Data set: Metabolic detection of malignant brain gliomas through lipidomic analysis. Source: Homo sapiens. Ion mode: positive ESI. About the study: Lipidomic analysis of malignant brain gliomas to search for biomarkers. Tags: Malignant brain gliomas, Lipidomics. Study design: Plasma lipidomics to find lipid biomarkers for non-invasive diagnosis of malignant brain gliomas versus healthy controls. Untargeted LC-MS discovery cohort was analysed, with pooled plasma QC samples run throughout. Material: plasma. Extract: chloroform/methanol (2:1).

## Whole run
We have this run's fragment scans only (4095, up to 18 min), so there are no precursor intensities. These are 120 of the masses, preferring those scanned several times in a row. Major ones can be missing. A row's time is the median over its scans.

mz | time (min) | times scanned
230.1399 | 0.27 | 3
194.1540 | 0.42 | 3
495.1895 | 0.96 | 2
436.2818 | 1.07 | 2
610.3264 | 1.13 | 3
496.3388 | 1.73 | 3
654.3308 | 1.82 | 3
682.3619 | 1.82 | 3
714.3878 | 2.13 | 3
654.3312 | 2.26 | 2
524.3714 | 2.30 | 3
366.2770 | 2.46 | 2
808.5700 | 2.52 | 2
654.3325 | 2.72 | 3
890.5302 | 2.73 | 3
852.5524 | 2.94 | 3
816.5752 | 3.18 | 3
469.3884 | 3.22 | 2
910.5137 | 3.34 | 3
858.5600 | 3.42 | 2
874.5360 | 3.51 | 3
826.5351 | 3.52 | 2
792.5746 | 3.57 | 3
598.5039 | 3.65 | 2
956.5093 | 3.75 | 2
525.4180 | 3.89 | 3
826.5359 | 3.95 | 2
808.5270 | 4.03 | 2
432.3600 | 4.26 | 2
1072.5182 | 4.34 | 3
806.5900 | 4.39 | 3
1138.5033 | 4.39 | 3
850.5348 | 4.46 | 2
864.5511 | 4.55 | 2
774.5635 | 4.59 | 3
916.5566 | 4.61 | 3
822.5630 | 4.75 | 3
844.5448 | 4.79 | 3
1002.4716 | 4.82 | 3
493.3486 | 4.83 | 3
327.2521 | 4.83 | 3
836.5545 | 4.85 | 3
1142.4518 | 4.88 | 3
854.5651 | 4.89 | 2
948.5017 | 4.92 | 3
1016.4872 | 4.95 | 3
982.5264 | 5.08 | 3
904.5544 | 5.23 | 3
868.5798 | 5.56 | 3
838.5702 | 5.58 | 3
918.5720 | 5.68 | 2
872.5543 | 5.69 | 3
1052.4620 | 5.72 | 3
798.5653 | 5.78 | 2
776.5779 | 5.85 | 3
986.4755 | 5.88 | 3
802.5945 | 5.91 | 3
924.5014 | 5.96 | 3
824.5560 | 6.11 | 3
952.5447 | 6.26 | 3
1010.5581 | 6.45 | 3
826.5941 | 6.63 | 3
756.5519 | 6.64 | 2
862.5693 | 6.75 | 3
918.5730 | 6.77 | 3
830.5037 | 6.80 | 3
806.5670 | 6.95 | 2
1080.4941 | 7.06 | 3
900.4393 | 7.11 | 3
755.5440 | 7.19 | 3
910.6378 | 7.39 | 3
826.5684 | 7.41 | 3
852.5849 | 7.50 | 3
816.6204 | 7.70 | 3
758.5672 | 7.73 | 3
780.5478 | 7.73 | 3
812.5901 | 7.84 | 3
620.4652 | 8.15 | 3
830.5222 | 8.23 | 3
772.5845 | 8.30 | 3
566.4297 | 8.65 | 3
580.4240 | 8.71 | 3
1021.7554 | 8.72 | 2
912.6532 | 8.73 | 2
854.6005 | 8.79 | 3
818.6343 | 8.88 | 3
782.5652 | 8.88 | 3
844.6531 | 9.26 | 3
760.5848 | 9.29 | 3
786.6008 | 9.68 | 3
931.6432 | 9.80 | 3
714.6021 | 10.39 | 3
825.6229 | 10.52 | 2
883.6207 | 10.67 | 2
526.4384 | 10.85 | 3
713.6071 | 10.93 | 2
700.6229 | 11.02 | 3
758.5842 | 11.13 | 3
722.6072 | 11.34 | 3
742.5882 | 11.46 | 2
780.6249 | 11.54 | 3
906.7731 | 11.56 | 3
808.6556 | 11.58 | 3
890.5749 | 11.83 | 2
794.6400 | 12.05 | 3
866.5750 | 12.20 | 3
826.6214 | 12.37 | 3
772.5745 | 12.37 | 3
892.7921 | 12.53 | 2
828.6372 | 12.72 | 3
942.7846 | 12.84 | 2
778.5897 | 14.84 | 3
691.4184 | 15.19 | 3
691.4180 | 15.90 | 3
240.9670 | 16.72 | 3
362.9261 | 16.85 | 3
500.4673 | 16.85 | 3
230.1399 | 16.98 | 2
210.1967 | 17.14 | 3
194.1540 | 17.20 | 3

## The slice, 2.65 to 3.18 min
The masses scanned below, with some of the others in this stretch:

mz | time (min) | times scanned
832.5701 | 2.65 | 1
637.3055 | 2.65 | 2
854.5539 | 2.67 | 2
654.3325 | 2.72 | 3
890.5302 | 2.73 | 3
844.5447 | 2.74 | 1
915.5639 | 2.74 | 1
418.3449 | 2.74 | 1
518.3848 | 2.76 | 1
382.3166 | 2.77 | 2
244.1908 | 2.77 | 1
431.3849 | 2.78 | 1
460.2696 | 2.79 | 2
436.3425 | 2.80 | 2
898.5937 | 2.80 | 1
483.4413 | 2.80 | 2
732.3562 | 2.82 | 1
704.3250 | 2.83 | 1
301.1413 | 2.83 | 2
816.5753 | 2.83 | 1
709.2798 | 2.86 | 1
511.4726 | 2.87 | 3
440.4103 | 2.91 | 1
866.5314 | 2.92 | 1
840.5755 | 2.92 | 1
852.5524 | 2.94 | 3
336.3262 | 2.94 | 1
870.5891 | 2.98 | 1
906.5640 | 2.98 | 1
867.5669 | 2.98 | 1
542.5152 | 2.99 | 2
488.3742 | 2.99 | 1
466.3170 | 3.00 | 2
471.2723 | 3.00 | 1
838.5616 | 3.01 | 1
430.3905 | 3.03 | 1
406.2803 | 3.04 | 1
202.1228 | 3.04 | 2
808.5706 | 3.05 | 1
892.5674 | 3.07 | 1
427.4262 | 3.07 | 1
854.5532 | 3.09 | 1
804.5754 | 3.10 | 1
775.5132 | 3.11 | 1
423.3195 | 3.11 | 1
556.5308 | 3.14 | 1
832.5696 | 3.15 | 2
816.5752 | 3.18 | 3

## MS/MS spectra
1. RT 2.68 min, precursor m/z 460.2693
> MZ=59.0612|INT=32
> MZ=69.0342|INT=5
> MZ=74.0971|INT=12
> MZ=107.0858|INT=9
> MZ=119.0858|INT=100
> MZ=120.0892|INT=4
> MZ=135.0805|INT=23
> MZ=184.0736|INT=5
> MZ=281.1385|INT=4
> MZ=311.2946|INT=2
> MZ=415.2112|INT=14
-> By mass alone: 119.0858 C9H11+, 107.0858 C8H11+, 74.0971 C4H12N+, 59.0612 C2H7N2+. No formula scored well. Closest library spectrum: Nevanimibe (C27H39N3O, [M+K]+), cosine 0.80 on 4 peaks; too weak to name it.

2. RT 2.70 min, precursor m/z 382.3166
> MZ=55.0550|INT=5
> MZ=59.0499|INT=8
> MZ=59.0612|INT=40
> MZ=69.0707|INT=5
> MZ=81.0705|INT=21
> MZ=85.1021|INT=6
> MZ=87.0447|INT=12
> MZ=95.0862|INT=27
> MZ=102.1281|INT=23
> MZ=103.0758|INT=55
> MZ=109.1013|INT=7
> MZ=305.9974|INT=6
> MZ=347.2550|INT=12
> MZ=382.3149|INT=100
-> By mass alone: 109.1013 C8H13+, 102.1281 C6H16N+, 95.0862 C7H11+, 87.0447 C4H7O2+, 85.1021 C6H13+, 81.0705 C6H9+, 69.0707 C5H9+, 59.0612 C2H7N2+, 59.0499 C3H7O+, 55.0550 C4H7+. Candidate ion formulas, none certain: C20H40N5O2+, score 0.45. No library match.

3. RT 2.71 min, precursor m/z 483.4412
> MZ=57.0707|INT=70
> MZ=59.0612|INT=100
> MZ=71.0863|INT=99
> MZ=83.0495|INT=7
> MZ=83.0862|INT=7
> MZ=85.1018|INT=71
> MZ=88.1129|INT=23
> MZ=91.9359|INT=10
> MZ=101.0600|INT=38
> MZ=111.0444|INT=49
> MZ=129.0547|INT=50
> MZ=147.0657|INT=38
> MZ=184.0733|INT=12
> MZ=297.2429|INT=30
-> Likely formula C30H58O4 ([M+H]+, ion C30H59O4+). Estimated probability 0.96.
Structure candidates for C30H58O4 [M+H]+, most likely first: bis(10-methylundecyl) hexanedioate, CC(C)CCCCCCCCCOC(=O)CCCCC(=O)OCCCCCCCCCC(C)C (24%) | didodecyl hexanedioate, CCCCCCCCCCCCOC(=O)CCCCC(=O)OCCCCCCCCCCCC (9%) | bis(2-ethyldecyl) hexanedioate, CCCCCCCCC(CC)COC(=O)CCCCC(=O)OCC(CC)CCCCCCCC (5%) | bis(2-butyloctyl) hexanedioate, CCCCCCC(CCCC)COC(=O)CCCCC(=O)OCC(CCCC)CCCCCC (4%) | none of these (58%)
Peak formulas, by exact mass: 57.0707 = C4H9+ | 71.0863 = C5H11+ | 83.0495 = C5H7O+ | 83.0862 = C6H11+ | 85.1018 = C6H13+ | 101.0600 = C5H9O2+ | 111.0444 = C6H7O2+ | 129.0547 = C6H9O3+ | 147.0657 = C6H11O4+ | 297.2429 = C18H33O3+ (C12H26O lost)

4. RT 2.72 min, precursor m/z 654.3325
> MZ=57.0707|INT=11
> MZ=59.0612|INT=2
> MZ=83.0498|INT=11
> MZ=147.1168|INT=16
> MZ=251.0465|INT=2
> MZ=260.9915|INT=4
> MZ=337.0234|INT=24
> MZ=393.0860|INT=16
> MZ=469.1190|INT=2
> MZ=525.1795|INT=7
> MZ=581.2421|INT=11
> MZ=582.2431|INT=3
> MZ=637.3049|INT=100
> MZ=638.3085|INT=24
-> [M+NH4]+ of C33H50O8P2; best candidate, uncertain: CC(C)(C)c1ccc(OP2(=O)OCC3(CO2)COP(=O)(Oc2ccc(C(C)(C)C)cc2C(C)(C)C)OC3)c(C(C)(C)C)c1. Estimated probability 0.63.
Structure candidates for C33H50O8P2 [M+NH4]+, most likely first: CC(C)(C)c1ccc(OP2(=O)OCC3(CO2)COP(=O)(Oc2ccc(C(C)(C)C)cc2C(C)(C)C)OC3)c(C(C)(C)C)c1 (63%) | none of these (37%)
Peak formulas, by exact mass: 57.0707 = C4H9+ | 83.0498 = C5H7O+ | 147.1168 = C11H15+ | 393.0860 = C15H23O8P2+ | 525.1795 = C25H35O8P2+ (C8H19N lost) | 581.2421 = C29H43O8P2+ (C4H11N lost) | 637.3049 = C33H51O8P2+ (NH3 lost)

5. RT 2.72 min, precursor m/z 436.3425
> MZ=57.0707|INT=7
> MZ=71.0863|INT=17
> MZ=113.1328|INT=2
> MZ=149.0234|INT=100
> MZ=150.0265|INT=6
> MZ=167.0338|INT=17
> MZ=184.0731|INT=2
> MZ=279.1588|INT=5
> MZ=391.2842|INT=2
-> Likely formula C26H42O4 ([M+NH4]+, ion C26H46NO4+). Estimated probability 0.92.
Structure candidates for C26H42O4 [M+NH4]+, most likely first: Dinonyl phthalate, CCCCCCCCCOC(=O)c1ccccc1C(=O)OCCCCCCCCC (11%) | Octyl decyl phthalate, CCCCCCCCCCOC(=O)c1ccccc1C(=O)OCCCCCCCC (5%) | 1-O-heptyl 2-O-undecyl benzene-1,2-dicarboxylate, CCCCCCCCCCCOC(=O)c1ccccc1C(=O)OCCCCCCC (4%) | bis(2-ethylheptyl) benzene-1,2-dicarboxylate, CCCCCC(CC)COC(=O)c1ccccc1C(=O)OCC(CC)CCCCC (3%) | none of these (77%)
Peak formulas, by exact mass: 57.0707 = C4H9+ | 71.0863 = C5H11+ | 149.0234 = C8H5O3+ | 167.0338 = C8H7O4+ | 279.1588 = C16H23O4+ (C10H23N lost)

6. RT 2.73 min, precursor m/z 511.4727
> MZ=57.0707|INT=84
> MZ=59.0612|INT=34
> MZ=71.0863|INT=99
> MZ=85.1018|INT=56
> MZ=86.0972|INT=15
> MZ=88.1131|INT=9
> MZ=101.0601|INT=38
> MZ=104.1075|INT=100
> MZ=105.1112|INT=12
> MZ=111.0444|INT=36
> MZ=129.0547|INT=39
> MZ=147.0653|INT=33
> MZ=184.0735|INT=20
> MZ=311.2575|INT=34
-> By mass alone: 104.1075 C5H14NO+, 88.1131 C5H14N+, 86.0972 C5H12N+, 85.1018 C6H13+, 71.0863 C5H11+, 59.0612 C2H7N2+, 57.0707 C4H9+. Commonly read as 104.1075 (choline), though other structures fit. No formula scored well. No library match.

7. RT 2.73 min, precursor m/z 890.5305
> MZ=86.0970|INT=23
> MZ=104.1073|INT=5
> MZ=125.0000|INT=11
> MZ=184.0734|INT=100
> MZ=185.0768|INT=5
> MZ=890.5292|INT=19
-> By mass alone: 104.1073 C5H14NO+, 86.0970 C5H12N+. No formula scored well. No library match.

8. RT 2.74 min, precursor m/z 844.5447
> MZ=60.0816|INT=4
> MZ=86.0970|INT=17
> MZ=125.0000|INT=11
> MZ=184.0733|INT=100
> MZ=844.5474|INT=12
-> Ion formula probably C46H80NNaO9P+. Estimated probability 0.64.
Peak formulas, by exact mass: 86.0970 = C5H12N+ | 844.5474 = C46H80NNaO9P+ precursor

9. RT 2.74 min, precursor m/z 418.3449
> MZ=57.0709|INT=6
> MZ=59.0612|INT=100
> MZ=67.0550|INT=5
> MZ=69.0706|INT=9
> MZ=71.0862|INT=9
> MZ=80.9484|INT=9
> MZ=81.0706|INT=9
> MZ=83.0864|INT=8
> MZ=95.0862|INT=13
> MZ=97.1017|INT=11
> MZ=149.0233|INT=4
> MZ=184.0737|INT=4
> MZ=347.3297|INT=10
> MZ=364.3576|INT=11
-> By mass alone: 97.1017 C7H13+, 95.0862 C7H11+, 83.0864 C6H11+, 81.0706 C6H9+, 71.0862 C5H11+, 69.0706 C5H9+, 59.0612 C2H7N2+, 57.0709 C4H9+. No formula scored well. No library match.

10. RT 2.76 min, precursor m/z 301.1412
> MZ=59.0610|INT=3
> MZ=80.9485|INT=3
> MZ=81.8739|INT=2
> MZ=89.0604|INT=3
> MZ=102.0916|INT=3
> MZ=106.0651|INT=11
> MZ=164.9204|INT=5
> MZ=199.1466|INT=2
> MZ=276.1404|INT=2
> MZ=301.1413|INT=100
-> By mass alone: 106.0651 C7H8N+, 89.0604 C4H9O2+, 59.0610 C2H7N2+. Commonly read as 89.0604 (polyethylene glycol unit), though other structures fit. No formula scored well. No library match.

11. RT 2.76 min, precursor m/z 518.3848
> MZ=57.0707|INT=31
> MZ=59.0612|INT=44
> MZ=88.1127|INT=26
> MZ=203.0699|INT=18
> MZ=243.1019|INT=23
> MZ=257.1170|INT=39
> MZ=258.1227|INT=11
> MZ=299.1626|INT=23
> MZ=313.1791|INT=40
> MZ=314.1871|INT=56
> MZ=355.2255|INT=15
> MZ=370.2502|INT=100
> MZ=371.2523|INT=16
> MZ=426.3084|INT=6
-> By mass alone: 88.1127 C5H14N+, 59.0612 C2H7N2+, 57.0707 C4H9+. No formula scored well. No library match.

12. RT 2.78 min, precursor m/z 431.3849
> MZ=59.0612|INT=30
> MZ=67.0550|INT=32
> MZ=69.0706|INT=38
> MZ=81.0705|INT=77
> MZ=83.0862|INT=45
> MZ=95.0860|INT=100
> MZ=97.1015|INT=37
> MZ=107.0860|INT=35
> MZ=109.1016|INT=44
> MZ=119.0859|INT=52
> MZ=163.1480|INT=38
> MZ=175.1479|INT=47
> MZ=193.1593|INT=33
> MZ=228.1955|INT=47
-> By mass alone: 163.1480 C12H19+, 119.0859 C9H11+, 109.1016 C8H13+, 107.0860 C8H11+, 97.1015 C7H13+, 95.0860 C7H11+, 83.0862 C6H11+, 81.0705 C6H9+, 69.0706 C5H9+, 67.0550 C5H7+, 59.0612 C2H7N2+. Candidate ion formulas, none certain: C29H51O2+, score 0.23. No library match.

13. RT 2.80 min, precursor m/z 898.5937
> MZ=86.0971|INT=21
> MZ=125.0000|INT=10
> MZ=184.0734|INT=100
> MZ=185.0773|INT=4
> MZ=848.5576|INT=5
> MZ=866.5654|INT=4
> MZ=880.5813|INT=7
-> Probably PC 44:10;O, C52H84NO9P, as [M+H]+. Estimated probability 0.84.
Peak formulas, by exact mass: 86.0971 = C5H12N+ | 125.0000 = C2H6O4P+ | 848.5576 = C51H79NO7P+

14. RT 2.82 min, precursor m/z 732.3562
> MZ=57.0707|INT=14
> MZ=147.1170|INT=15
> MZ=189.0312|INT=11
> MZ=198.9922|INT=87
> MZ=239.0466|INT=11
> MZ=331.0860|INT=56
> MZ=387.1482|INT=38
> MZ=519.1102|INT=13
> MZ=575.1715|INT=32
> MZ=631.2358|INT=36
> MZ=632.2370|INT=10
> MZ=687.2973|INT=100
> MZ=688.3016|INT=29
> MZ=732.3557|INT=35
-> By mass alone: 147.1170 C11H15+, 57.0707 C4H9+. No formula scored well. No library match.

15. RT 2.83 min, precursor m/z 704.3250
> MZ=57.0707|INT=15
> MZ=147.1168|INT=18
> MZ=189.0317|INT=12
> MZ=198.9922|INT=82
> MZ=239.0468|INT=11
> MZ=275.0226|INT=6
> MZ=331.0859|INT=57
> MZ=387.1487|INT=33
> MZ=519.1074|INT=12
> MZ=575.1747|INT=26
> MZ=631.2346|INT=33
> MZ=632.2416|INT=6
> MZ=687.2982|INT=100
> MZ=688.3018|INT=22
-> By mass alone: 147.1168 C11H15+, 57.0707 C4H9+. No formula scored well. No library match.

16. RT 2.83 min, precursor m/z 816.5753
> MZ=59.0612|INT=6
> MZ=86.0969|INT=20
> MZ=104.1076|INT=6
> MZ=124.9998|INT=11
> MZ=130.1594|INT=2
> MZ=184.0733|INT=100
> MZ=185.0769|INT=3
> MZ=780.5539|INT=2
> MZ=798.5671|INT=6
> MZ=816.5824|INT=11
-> Ion formula probably C44H83NO10P+. Estimated probability 0.81.
Peak formulas, by exact mass: 86.0969 = C5H12N+ | 104.1076 = C5H14NO+ | 124.9998 = C2H6O4P+ | 798.5671 = C44H81NO9P+ (H2O lost) | 816.5824 = C44H83NO10P+ precursor

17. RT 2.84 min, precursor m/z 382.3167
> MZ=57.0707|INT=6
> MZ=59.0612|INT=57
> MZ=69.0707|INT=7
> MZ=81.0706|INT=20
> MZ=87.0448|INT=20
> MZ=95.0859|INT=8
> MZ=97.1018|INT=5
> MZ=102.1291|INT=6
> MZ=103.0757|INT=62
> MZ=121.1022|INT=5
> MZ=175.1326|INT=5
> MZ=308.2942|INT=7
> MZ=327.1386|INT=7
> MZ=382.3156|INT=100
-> By mass alone: 121.1022 C9H13+, 102.1291 C6H16N+, 97.1018 C7H13+, 95.0859 C7H11+, 87.0448 C4H7O2+, 81.0706 C6H9+, 69.0707 C5H9+, 59.0612 C2H7N2+, 57.0707 C4H9+. Candidate ion formulas, none certain: C20H40N5O2+, score 0.36. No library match.

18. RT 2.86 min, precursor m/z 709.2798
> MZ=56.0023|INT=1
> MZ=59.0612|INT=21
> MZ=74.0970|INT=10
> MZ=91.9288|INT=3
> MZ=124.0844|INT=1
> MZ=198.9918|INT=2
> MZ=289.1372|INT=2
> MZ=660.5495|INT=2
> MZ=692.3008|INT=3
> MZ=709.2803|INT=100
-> By mass alone: 74.0970 C4H12N+, 59.0612 C2H7N2+. No formula scored well. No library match.

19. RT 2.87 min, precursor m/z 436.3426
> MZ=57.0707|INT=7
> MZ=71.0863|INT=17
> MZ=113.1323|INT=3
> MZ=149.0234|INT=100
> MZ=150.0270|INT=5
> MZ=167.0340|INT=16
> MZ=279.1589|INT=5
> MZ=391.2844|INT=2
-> Likely formula C26H42O4 ([M+NH4]+, ion C26H46NO4+). Estimated probability 0.93.
Structure candidates for C26H42O4 [M+NH4]+, most likely first: Dinonyl phthalate, CCCCCCCCCOC(=O)c1ccccc1C(=O)OCCCCCCCCC (11%) | Octyl decyl phthalate, CCCCCCCCCCOC(=O)c1ccccc1C(=O)OCCCCCCCC (5%) | 1-O-heptyl 2-O-undecyl benzene-1,2-dicarboxylate, CCCCCCCCCCCOC(=O)c1ccccc1C(=O)OCCCCCCC (4%) | bis(2-ethylheptyl) benzene-1,2-dicarboxylate, CCCCCC(CC)COC(=O)c1ccccc1C(=O)OCC(CC)CCCCC (3%) | none of these (77%)
Peak formulas, by exact mass: 57.0707 = C4H9+ | 71.0863 = C5H11+ | 149.0234 = C8H5O3+ | 167.0340 = C8H7O4+ | 279.1589 = C16H23O4+ (C10H23N lost)

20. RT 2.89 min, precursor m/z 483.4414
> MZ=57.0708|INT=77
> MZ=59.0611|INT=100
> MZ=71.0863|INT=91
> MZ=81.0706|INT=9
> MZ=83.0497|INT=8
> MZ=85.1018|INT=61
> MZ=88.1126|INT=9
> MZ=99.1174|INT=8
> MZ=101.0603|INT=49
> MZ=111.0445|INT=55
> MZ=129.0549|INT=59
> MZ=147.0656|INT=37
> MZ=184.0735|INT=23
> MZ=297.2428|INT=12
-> Likely formula C30H58O4 ([M+H]+, ion C30H59O4+). Estimated probability 0.97.
Structure candidates for C30H58O4 [M+H]+, most likely first: bis(10-methylundecyl) hexanedioate, CC(C)CCCCCCCCCOC(=O)CCCCC(=O)OCCCCCCCCCC(C)C (24%) | didodecyl hexanedioate, CCCCCCCCCCCCOC(=O)CCCCC(=O)OCCCCCCCCCCCC (9%) | bis(2-ethyldecyl) hexanedioate, CCCCCCCCC(CC)COC(=O)CCCCC(=O)OCC(CC)CCCCCCCC (5%) | bis(2-butyloctyl) hexanedioate, CCCCCCC(CCCC)COC(=O)CCCCC(=O)OCC(CCCC)CCCCCC (4%) | none of these (58%)
Peak formulas, by exact mass: 57.0708 = C4H9+ | 71.0863 = C5H11+ | 81.0706 = C6H9+ | 83.0497 = C5H7O+ | 85.1018 = C6H13+ | 99.1174 = C7H15+ | 101.0603 = C5H9O2+ | 111.0445 = C6H7O2+ | 129.0549 = C6H9O3+ | 147.0656 = C6H11O4+ | 297.2428 = C18H33O3+ (C12H26O lost)

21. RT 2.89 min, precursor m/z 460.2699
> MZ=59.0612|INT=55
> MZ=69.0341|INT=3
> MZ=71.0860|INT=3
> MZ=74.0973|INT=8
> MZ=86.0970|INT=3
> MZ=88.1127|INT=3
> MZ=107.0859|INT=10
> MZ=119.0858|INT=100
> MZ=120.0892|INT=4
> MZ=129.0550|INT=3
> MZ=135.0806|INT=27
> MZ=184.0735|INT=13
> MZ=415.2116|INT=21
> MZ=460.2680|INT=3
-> By mass alone: 119.0858 C9H11+, 107.0859 C8H11+, 74.0973 C4H12N+, 59.0612 C2H7N2+. No formula scored well. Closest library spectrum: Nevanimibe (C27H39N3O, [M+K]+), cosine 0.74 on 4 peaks; too weak to name it.

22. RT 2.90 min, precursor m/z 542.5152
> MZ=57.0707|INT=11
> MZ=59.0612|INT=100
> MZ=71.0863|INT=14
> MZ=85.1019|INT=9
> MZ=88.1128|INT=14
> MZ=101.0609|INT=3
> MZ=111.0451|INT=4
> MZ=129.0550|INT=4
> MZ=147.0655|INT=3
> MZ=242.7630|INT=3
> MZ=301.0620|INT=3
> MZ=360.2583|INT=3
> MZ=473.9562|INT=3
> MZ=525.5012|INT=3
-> By mass alone: 88.1128 C5H14N+, 85.1019 C6H13+, 71.0863 C5H11+, 59.0612 C2H7N2+, 57.0707 C4H9+. No formula scored well. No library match.

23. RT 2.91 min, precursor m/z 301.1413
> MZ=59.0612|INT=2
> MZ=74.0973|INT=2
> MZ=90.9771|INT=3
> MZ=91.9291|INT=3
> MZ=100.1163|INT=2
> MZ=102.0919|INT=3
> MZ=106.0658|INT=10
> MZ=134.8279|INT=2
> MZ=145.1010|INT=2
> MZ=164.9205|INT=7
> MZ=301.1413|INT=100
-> By mass alone: 145.1010 C11H13+, 106.0658 C7H8N+, 74.0973 C4H12N+, 59.0612 C2H7N2+. No formula scored well. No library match.

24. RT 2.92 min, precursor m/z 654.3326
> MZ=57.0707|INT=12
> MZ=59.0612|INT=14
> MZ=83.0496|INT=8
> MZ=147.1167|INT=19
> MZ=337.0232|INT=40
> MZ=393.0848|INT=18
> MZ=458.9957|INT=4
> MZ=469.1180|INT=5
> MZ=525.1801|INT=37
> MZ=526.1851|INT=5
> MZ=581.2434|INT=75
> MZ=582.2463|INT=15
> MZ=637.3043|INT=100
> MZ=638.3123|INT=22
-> Ion formula probably C33H54NO8P2+. Estimated probability 0.79.
Structure candidates for C33H50O8P2 [M+NH4]+, most likely first: CC(C)(C)c1ccc(OP2(=O)OCC3(CO2)COP(=O)(Oc2ccc(C(C)(C)C)cc2C(C)(C)C)OC3)c(C(C)(C)C)c1 (51%) | none of these (49%)
Peak formulas, by exact mass: 57.0707 = C4H9+ | 83.0496 = C5H7O+ | 147.1167 = C11H15+ | 393.0848 = C15H23O8P2+ | 469.1180 = C21H27O8P2+ (C12H27N lost) | 525.1801 = C25H35O8P2+ (C8H19N lost) | 581.2434 = C29H43O8P2+ (C4H11N lost) | 637.3043 = C33H51O8P2+ (NH3 lost) | 638.3123 = C33H52O8P2+•

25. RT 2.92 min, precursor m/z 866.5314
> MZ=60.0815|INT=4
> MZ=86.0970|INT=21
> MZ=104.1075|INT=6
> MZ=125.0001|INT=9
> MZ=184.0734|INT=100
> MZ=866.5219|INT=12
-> By mass alone: 104.1075 C5H14NO+, 86.0970 C5H12N+. No formula scored well. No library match.

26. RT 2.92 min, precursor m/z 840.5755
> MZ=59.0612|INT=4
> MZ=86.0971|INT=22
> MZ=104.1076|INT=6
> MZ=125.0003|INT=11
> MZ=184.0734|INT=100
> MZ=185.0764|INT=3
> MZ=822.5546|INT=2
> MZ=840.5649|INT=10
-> By mass alone: 104.1076 C5H14NO+, 86.0971 C5H12N+. No formula scored well. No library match.

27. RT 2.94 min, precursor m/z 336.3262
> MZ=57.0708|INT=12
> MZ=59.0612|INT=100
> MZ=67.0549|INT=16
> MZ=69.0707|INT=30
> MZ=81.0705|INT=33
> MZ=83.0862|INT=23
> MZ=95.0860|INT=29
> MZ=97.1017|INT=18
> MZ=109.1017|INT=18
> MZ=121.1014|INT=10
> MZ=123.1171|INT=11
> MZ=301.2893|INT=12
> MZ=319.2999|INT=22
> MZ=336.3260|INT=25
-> Ion formula probably C22H42NO+. This scan alone may not settle the call. Estimated probability 0.79.
Peak formulas, by exact mass: 57.0708 = C4H9+ | 67.0549 = C5H7+ | 69.0707 = C5H9+ | 81.0705 = C6H9+ | 83.0862 = C6H11+ | 95.0860 = C7H11+ | 97.1017 = C7H13+ | 109.1017 = C8H13+ | 121.1014 = C9H13+ | 123.1171 = C9H15+ | 301.2893 = C22H37+ (H2O + NH3 lost) | 319.2999 = C22H39O+ (NH3 lost) | 336.3260 = C22H42NO+ precursor

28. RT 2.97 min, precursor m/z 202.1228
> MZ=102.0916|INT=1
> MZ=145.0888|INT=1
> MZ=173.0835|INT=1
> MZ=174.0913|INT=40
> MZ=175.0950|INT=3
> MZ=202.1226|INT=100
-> [M+H]+ of C13H15NO; best candidate, uncertain: 6-ethoxy-2,4-dimethylquinoline, CCOc1ccc2nc(C)cc(C)c2c1. Estimated probability 0.66.
Structure candidates for C13H15NO [M+H]+, most likely first: 6-ethoxy-2,4-dimethylquinoline, CCOc1ccc2nc(C)cc(C)c2c1 (66%) | none of these (34%)
Peak formulas, by exact mass: 174.0913 = C11H12NO+ (C2H4 lost) | 202.1226 = C13H16NO+ precursor

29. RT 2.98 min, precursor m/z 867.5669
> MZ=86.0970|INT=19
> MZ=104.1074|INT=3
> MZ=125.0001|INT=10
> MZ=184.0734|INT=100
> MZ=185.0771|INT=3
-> Ion formula probably C50H80N2O8P+. Estimated probability 0.59.
Structure candidates for C50H76NO8P [M+NH4]+, most likely first: CCCCCCCCCCCCCCCC(=O)OCC(COP(=O)([O-])OCC[N+](C)(C)C)OC(=O)CCCCCCCCCc1ccc2ccc3cccc4ccc1c2c34 (43%) | none of these (57%)
Peak formulas, by exact mass: 86.0970 = C5H12N+ | 125.0001 = C2H6O4P+

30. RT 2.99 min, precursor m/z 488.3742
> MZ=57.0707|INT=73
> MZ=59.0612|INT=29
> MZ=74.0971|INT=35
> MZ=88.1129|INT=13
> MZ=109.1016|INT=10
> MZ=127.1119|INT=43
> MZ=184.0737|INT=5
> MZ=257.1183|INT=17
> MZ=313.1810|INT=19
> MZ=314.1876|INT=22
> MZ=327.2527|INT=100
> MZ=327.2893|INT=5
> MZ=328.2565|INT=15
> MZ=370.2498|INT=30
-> By mass alone: 109.1016 C8H13+, 88.1129 C5H14N+, 74.0971 C4H12N+, 59.0612 C2H7N2+, 57.0707 C4H9+. Candidate ion formulas, none certain: C30H50NO4+, score 0.36. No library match.

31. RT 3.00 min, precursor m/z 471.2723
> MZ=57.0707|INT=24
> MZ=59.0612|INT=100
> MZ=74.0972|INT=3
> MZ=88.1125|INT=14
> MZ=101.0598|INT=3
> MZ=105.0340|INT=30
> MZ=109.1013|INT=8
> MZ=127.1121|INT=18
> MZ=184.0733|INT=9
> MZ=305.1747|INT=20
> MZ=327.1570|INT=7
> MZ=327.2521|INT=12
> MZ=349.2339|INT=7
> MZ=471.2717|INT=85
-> Likely formula C26H40O6 ([M+Na]+, ion C26H40NaO6+).

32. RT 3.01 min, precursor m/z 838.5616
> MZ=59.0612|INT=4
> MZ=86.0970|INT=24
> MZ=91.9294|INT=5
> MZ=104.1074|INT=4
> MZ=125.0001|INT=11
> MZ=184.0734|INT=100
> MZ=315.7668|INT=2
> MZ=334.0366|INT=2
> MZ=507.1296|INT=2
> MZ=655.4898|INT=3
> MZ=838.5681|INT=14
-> Ion formula probably C44H82NNaO10P+. This ion alone may not settle the call. Estimated probability 0.69.
Peak formulas, by exact mass: 86.0970 = C5H12N+ | 838.5681 = C44H82NNaO10P+ precursor

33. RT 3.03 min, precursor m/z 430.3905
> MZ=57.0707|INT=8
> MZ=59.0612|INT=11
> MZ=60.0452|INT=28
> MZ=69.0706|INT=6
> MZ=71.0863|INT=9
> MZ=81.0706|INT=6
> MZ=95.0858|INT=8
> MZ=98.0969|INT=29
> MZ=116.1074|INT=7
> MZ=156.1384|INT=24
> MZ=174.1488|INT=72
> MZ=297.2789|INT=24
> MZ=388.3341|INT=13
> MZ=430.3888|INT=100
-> Likely formula C25H51NO4 ([M+H]+, ion C25H52NO4+). This scan alone may not settle the call. Estimated probability 0.81.
Structure candidates for C25H51NO4 [M+H]+, most likely first: CCCCCCCCCCCCCCCC(=O)OC(C)CN(CC(C)O)CC(C)O (in silico) (16%) | none of these (84%)
Peak formulas, by exact mass: 57.0707 = C4H9+ | 60.0452 = C2H6NO+ | 69.0706 = C5H9+ | 71.0863 = C5H11+ | 81.0706 = C6H9+ | 95.0858 = C7H11+ | 98.0969 = C6H12N+ | 116.1074 = C6H14NO+ | 156.1384 = C9H18NO+ | 174.1488 = C9H20NO2+ | 297.2789 = C19H37O2+ (C6H15NO2 lost) | 430.3888 = C25H52NO4+ precursor

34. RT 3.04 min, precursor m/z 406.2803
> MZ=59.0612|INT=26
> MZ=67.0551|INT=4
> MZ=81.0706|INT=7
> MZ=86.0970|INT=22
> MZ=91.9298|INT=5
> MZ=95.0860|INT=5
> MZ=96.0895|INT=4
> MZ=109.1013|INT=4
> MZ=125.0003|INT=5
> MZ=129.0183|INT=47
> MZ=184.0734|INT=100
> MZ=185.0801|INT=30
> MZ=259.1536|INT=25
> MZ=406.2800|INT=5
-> By mass alone: 86.0970 C5H12N+, 81.0706 C6H9+, 59.0612 C2H7N2+. No formula scored well. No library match.

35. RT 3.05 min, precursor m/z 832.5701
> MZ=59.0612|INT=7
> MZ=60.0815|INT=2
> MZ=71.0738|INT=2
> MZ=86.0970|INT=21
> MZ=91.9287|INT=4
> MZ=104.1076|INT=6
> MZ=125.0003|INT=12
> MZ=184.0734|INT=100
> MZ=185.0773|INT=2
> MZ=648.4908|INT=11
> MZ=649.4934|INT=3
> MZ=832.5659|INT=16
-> Likely formula C44H82NO11P ([M+H]+, ion C44H83NO11P+). Estimated probability 0.71. Likely class: Glycerophospholipids.
Structure candidates for C44H82NO11P [M+H]+, most likely first: p-isopgf2-pc, CCCCCCCCCCCCCCCC(=O)OCC(COP(=O)([O-])OCC[N+](C)(C)C)OC(=O)CCCC=CCC1C(O)CC(O)C1C=CC(O)CCCCC (7%) | CCCCCCCCCCCCCCCC(=O)OC(COC(=O)CCCCCCC1C(O)CC(=O)C1C=CC(O)CCCCC)COP(=O)([O-])OCC[N+](C)(C)C (3%) | none of these (90%)
Peak formulas, by exact mass: 86.0970 = C5H12N+ | 104.1076 = C5H14NO+ | 125.0003 = C2H6O4P+ | 648.4908 = C39H69O5P+• | 832.5659 = C44H83NO11P+ precursor

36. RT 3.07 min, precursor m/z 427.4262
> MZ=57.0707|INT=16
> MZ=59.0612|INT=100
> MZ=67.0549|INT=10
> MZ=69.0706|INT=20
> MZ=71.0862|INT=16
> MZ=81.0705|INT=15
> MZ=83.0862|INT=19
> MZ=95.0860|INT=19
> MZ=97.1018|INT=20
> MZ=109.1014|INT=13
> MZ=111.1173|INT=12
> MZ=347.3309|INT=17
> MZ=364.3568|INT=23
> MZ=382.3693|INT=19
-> Neutral losses: C2H7N to 382.3693. By mass alone: 111.1173 C8H15+, 109.1014 C8H13+, 97.1018 C7H13+, 95.0860 C7H11+, 83.0862 C6H11+, 81.0705 C6H9+, 71.0862 C5H11+, 69.0706 C5H9+, 67.0549 C5H7+, 59.0612 C2H7N2+, 57.0707 C4H9+. Candidate ion formulas, none certain: C26H55N2O2+, score 0.24. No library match.

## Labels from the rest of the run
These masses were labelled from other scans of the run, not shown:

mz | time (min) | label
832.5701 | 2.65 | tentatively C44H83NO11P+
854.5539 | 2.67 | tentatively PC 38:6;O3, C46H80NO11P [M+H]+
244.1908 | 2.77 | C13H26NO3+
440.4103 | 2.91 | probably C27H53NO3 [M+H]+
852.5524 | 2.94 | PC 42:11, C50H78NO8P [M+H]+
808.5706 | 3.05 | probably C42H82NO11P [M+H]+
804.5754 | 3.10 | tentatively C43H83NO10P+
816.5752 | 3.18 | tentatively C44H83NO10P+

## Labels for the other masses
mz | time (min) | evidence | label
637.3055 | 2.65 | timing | probably [M+H]+ of the molecule that gives 654.3325 (C33H50O8P2), usually a lab contaminant
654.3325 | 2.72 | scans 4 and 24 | tentatively CC(C)(C)c1ccc(OP2(=O)OCC3(CO2)COP(=O)(Oc2ccc(C(C)(C)C)cc2C(C)(C)C)OC3)c(C(C)(C)C)c1, C33H50O8P2 [M+NH4]+, usually a lab contaminant
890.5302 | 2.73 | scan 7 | unknown
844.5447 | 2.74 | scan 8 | tentatively C46H80NNaO9P+
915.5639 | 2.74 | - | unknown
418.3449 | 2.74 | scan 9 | unknown
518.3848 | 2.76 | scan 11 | unknown
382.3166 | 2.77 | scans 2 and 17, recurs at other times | unknown (perhaps background, or a peak's tail)
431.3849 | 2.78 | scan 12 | unknown
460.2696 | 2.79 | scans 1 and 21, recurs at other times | unknown (perhaps background, or a peak's tail)
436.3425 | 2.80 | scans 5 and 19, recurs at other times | probably C26H42O4 [M+NH4]+ (perhaps background, or a peak's tail)
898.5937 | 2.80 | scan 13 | likely PC 44:10;O, C52H84NO9P [M+H]+
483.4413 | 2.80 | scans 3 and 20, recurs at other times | probably C30H58O4 [M+H]+ (perhaps background, or a peak's tail)
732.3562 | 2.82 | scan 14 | unknown
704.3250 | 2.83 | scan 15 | unknown
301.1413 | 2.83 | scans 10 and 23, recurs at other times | unknown (perhaps background, or a peak's tail)
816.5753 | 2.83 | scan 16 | tentatively C44H83NO10P+
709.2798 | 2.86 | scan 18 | unknown
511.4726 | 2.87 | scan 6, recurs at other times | unknown (perhaps background, or a peak's tail)
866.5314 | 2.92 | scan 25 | unknown
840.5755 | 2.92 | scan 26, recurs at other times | unknown (perhaps background, or a peak's tail)
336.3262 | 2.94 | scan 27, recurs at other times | tentatively C22H42NO+ (perhaps background, or a peak's tail)
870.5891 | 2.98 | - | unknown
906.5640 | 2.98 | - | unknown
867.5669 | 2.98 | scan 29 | tentatively C50H80N2O8P+
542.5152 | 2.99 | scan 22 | unknown
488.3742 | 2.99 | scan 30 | unknown
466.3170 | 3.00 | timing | probably [M+NH4]+ of the molecule that gives 471.2723 (C26H40O6)
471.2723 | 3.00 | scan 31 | probably C26H40O6 [M+Na]+
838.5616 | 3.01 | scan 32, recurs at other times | tentatively C44H82NNaO10P+ (perhaps background, or a peak's tail)
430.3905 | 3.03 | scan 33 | probably C25H51NO4 [M+H]+
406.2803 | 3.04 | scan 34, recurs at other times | unknown (perhaps background, or a peak's tail)
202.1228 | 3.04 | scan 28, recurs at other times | tentatively 6-ethoxy-2,4-dimethylquinoline, C13H15NO [M+H]+ (perhaps background, or a peak's tail)
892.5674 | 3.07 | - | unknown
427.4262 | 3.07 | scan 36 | unknown
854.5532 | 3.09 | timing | probably [M+Na]+ of the molecule that gives 832.5696 (C44H82NO11P)
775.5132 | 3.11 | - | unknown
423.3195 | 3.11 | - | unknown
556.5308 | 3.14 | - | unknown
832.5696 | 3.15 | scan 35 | probably C44H82NO11P [M+H]+

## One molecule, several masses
- At 2.72 min, 2 masses probably come from one molecule, tentatively CC(C)(C)c1ccc(OP2(=O)OCC3(CO2)COP(=O)(Oc2ccc(C(C)(C)C)cc2C(C)(C)C)OC3)c(C(C)(C)C)c1 (C33H50O8P2), usually a lab contaminant: 654.3325 [M+NH4]+ and 637.3055 [M+H]+.
- At 3.00 min, 2 masses probably come from one molecule, C26H40O6: 471.2723 [M+Na]+ and 466.3170 [M+NH4]+.
- At 3.15 min, 2 masses probably come from one molecule, C44H82NO11P: 832.5696 [M+H]+ and 854.5532 [M+Na]+.